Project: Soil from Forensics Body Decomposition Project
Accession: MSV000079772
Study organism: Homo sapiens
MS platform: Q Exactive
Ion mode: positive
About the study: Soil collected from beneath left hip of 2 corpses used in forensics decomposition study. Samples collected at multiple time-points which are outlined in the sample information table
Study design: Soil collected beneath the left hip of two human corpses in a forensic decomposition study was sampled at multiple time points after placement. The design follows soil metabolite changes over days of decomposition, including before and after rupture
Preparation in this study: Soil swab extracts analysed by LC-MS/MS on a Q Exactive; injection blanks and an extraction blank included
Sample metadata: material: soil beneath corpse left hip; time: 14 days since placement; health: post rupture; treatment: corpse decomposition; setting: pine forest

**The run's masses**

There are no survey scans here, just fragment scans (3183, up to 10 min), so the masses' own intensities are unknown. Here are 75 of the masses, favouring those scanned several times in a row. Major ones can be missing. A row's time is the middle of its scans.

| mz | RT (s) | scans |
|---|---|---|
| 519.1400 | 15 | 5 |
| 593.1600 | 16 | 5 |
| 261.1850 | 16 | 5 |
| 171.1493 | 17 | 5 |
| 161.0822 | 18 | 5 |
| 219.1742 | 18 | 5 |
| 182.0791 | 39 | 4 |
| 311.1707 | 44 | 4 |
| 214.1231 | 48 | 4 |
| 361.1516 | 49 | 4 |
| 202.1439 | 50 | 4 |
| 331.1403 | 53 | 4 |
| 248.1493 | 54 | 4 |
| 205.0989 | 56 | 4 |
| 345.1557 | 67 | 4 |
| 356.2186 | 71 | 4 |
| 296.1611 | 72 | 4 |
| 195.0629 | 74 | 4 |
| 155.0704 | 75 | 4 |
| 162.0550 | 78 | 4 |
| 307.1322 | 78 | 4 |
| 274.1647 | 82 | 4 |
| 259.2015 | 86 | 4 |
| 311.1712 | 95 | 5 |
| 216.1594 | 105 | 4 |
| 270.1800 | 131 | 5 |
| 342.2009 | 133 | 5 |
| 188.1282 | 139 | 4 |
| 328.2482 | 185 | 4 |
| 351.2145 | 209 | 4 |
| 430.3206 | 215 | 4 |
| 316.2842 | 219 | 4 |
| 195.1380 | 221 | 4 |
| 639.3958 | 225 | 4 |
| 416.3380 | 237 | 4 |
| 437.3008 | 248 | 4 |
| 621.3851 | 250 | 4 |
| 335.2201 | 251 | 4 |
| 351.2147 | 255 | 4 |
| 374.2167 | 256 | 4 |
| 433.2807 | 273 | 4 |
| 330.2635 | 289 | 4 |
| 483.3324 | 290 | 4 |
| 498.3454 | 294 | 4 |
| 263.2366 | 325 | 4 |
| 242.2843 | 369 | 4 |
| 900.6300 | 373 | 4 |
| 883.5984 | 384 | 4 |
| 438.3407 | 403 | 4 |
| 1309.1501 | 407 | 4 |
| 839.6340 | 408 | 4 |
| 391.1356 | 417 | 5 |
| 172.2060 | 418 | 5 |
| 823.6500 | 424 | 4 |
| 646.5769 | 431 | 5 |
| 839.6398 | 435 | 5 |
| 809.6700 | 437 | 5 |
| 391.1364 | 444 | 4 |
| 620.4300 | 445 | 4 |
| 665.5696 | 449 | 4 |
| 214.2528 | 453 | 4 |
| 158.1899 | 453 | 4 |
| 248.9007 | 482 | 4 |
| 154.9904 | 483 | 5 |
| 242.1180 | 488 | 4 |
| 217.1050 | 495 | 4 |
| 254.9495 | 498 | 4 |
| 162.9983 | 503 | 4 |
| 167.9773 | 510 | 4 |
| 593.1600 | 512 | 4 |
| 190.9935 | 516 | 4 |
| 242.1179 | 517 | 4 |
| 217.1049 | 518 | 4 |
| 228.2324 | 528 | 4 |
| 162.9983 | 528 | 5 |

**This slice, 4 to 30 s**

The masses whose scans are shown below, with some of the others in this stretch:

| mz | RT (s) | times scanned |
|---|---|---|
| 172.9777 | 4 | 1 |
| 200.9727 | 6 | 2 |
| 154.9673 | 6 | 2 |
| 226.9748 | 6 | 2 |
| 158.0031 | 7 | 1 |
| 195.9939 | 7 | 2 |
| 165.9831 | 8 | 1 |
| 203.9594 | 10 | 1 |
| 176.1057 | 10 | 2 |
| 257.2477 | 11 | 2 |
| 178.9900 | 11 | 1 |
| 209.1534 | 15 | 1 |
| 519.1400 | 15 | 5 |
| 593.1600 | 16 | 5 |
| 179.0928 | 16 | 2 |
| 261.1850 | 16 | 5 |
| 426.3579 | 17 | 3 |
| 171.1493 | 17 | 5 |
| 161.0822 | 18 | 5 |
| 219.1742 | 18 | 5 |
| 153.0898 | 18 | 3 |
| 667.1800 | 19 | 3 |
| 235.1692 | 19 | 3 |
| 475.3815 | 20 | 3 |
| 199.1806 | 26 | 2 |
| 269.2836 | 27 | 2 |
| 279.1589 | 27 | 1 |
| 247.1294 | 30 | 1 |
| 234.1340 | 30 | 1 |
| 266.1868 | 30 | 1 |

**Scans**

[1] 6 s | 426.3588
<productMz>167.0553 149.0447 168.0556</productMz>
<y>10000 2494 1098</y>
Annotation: Likely siloxane background ion.

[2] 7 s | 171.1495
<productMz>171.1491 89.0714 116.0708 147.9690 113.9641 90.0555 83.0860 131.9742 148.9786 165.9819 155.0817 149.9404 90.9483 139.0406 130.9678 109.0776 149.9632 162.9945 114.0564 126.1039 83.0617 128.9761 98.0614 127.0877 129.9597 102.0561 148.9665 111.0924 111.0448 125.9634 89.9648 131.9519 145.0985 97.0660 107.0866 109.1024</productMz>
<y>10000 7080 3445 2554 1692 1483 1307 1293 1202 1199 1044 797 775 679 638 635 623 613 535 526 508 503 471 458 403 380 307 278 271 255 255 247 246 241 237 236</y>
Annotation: Ion formula probably C9H19N2O+. This scan alone may not settle the call.

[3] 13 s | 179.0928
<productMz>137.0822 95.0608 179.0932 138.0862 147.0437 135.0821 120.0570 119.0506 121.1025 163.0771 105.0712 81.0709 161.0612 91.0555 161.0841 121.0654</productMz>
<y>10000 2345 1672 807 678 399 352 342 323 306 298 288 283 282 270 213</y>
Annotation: Ion formula probably C8H11N4O+. This scan alone may not settle the call.
Annotated peaks:
95.0608 C5H7N2+ loss of C3H4N2O
137.0822 C6H9N4+ loss of C2H2O
179.0932 precursor

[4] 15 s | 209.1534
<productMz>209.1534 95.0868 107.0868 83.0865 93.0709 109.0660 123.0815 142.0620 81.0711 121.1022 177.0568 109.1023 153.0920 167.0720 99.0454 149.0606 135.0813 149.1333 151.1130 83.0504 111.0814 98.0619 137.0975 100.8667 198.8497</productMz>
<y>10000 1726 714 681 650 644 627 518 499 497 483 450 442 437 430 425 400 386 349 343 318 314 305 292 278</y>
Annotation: Composition C13H21O2+; not identified further.

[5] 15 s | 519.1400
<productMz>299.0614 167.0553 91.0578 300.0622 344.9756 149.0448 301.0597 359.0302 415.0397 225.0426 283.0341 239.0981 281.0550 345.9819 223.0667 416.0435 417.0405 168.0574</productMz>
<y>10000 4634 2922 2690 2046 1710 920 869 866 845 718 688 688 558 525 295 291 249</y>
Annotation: Likely siloxane background ion.

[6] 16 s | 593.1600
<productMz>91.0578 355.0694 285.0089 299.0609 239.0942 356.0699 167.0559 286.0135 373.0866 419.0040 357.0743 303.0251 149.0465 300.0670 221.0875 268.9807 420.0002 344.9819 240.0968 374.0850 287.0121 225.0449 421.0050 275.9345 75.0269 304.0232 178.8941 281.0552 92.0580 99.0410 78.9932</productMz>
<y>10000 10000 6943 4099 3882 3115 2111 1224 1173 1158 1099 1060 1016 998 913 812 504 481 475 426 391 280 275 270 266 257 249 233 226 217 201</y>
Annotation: Likely siloxane background ion.

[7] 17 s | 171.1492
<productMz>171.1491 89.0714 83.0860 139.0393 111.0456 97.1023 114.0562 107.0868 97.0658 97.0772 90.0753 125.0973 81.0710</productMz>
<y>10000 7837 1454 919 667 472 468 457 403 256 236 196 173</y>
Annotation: C9H19N2O+; most likely C9H18N2O as [M+H]+. No structure assigned.
Chance of each structure for C9H18N2O [M+H]+:
3-Cyclohexyl-1,1-dimethylurea, CN(C)C(=O)NC1CCCCC1: 0.25
1-Cyclohexyl-3-ethylurea, CCNC(=O)NC1CCCCC1: 0.05
none of these: 0.70
Annotated peaks:
83.0860 C6H11+ loss of C3H8N2O
89.0714 C3H9N2O+ loss of C6H10
97.0658 C6H9O+ loss of C3H10N2
97.1023 C7H13+ loss of C2H6N2O
171.1491 precursor

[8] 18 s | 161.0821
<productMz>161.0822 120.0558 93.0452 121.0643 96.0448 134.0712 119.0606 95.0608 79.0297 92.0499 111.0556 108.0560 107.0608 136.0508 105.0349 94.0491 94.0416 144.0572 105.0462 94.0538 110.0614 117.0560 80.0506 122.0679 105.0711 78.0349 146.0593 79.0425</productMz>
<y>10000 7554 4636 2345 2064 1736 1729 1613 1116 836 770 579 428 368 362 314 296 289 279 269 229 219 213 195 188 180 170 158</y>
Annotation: Composition C8H9N4+; not identified further.
Annotated peaks:
79.0297 C4H3N2+ loss of C4H6N2
92.0499 C6H6N+ loss of C2H3N3
93.0452 C5H5N2+ loss of C3H4N2
95.0608 C5H7N2+ loss of C3H2N2
107.0608 C6H7N2+ loss of C2H2N2
108.0560 C5H6N3+ loss of C3H3N
119.0606 C7H7N2+ loss of CH2N2
120.0558 C6H6N3+ loss of C2H3N
121.0643 C6H7N3+•
134.0712 C7H8N3+ loss of HCN
161.0822 precursor

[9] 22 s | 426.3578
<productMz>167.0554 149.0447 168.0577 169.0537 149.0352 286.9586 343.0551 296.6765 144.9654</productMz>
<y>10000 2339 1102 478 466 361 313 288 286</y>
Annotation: Likely siloxane background ion.

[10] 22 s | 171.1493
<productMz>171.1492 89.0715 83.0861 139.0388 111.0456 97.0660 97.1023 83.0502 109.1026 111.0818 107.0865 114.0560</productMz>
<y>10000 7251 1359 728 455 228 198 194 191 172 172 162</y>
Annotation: C9H19N2O+; most likely C9H18N2O as [M+H]+. No structure assigned.
Chance of each structure for C9H18N2O [M+H]+:
3-Cyclohexyl-1,1-dimethylurea, CN(C)C(=O)NC1CCCCC1: 0.25
1-Cyclohexyl-3-ethylurea, CCNC(=O)NC1CCCCC1: 0.05
none of these: 0.70
Annotated peaks:
83.0861 C6H11+ loss of C3H8N2O
89.0715 C3H9N2O+ loss of C6H10
171.1492 precursor

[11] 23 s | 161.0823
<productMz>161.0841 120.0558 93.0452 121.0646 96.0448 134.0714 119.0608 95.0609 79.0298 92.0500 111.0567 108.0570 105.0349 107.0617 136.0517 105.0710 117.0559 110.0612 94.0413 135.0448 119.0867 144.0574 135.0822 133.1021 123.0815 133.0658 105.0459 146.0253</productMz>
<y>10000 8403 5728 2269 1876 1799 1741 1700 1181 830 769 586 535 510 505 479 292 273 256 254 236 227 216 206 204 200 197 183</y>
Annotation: Precursor loses HCN to 134.0714. Ranked ion formulas (unconfirmed): C8H9N4+, score 0.88. Assuming C8H9N4+: peaks explained: 134.0714 C7H8N3+, 120.0558 C6H6N3+, 119.0608 C7H7N2+, 95.0609 C5H7N2+, 93.0452 C5H5N2+, 92.0500 C6H6N+, 79.0298 C4H3N2+. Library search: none.

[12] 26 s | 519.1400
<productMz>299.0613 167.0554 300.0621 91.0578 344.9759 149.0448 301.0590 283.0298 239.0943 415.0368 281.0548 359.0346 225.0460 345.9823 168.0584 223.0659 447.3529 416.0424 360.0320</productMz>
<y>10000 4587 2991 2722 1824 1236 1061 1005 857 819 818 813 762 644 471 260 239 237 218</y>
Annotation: Likely siloxane background ion.

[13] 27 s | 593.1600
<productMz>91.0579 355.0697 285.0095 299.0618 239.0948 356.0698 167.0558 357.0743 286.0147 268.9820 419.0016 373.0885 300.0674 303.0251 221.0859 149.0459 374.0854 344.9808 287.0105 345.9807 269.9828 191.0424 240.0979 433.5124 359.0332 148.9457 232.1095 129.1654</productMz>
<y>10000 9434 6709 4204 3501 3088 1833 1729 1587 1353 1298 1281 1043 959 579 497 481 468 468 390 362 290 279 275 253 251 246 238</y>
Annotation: Likely siloxane background ion.

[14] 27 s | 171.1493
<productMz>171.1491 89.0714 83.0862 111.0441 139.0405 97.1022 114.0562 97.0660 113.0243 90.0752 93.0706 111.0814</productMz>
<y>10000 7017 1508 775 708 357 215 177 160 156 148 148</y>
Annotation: C9H19N2O+; most likely C9H18N2O as [M+H]+. No structure assigned.
Chance of each structure for C9H18N2O [M+H]+:
3-Cyclohexyl-1,1-dimethylurea, CN(C)C(=O)NC1CCCCC1: 0.25
1-Cyclohexyl-3-ethylurea, CCNC(=O)NC1CCCCC1: 0.05
none of these: 0.70
Annotated peaks:
83.0862 C6H11+ loss of C3H8N2O
89.0714 C3H9N2O+ loss of C6H10
97.1022 C7H13+ loss of C2H6N2O
171.1491 precursor

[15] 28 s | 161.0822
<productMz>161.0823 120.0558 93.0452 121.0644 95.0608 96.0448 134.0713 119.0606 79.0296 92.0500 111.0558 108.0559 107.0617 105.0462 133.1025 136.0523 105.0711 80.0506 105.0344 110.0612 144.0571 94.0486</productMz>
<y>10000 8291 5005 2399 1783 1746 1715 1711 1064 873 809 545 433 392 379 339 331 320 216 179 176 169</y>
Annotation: Composition C8H9N4+; not identified further.
Annotated peaks:
79.0296 C4H3N2+ loss of C4H6N2
92.0500 C6H6N+ loss of C2H3N3
93.0452 C5H5N2+ loss of C3H4N2
95.0608 C5H7N2+ loss of C3H2N2
108.0559 C5H6N3+ loss of C3H3N
119.0606 C7H7N2+ loss of CH2N2
120.0558 C6H6N3+ loss of C2H3N
121.0644 C6H7N3+•
134.0713 C7H8N3+ loss of HCN
161.0823 precursor

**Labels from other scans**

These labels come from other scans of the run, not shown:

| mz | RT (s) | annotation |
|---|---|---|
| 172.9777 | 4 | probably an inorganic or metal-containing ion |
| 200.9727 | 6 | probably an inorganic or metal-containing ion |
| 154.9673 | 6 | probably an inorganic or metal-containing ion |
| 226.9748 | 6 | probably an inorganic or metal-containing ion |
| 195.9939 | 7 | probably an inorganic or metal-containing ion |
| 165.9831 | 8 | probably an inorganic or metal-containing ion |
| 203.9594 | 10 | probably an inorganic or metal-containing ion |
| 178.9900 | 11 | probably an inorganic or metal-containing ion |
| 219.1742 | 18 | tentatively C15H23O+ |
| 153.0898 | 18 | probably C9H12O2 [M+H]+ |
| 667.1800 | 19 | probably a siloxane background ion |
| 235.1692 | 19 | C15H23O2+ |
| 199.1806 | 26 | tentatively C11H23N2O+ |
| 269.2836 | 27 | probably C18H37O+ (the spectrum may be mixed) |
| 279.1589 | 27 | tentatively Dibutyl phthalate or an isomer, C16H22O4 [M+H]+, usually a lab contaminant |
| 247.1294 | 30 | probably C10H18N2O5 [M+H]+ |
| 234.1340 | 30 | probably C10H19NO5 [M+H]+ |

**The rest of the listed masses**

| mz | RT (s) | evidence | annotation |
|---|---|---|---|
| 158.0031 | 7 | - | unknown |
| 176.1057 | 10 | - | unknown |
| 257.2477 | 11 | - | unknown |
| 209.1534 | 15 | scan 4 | probably C13H21O2+ |
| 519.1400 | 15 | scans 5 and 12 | probably a siloxane background ion |
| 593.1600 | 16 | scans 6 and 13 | probably a siloxane background ion |
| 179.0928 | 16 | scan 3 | tentatively C8H11N4O+ |
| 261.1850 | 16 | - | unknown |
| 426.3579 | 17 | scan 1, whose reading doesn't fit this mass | unknown |
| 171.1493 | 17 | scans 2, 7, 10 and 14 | probably C9H18N2O [M+H]+ |
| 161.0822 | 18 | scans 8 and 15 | C8H9N4+ |
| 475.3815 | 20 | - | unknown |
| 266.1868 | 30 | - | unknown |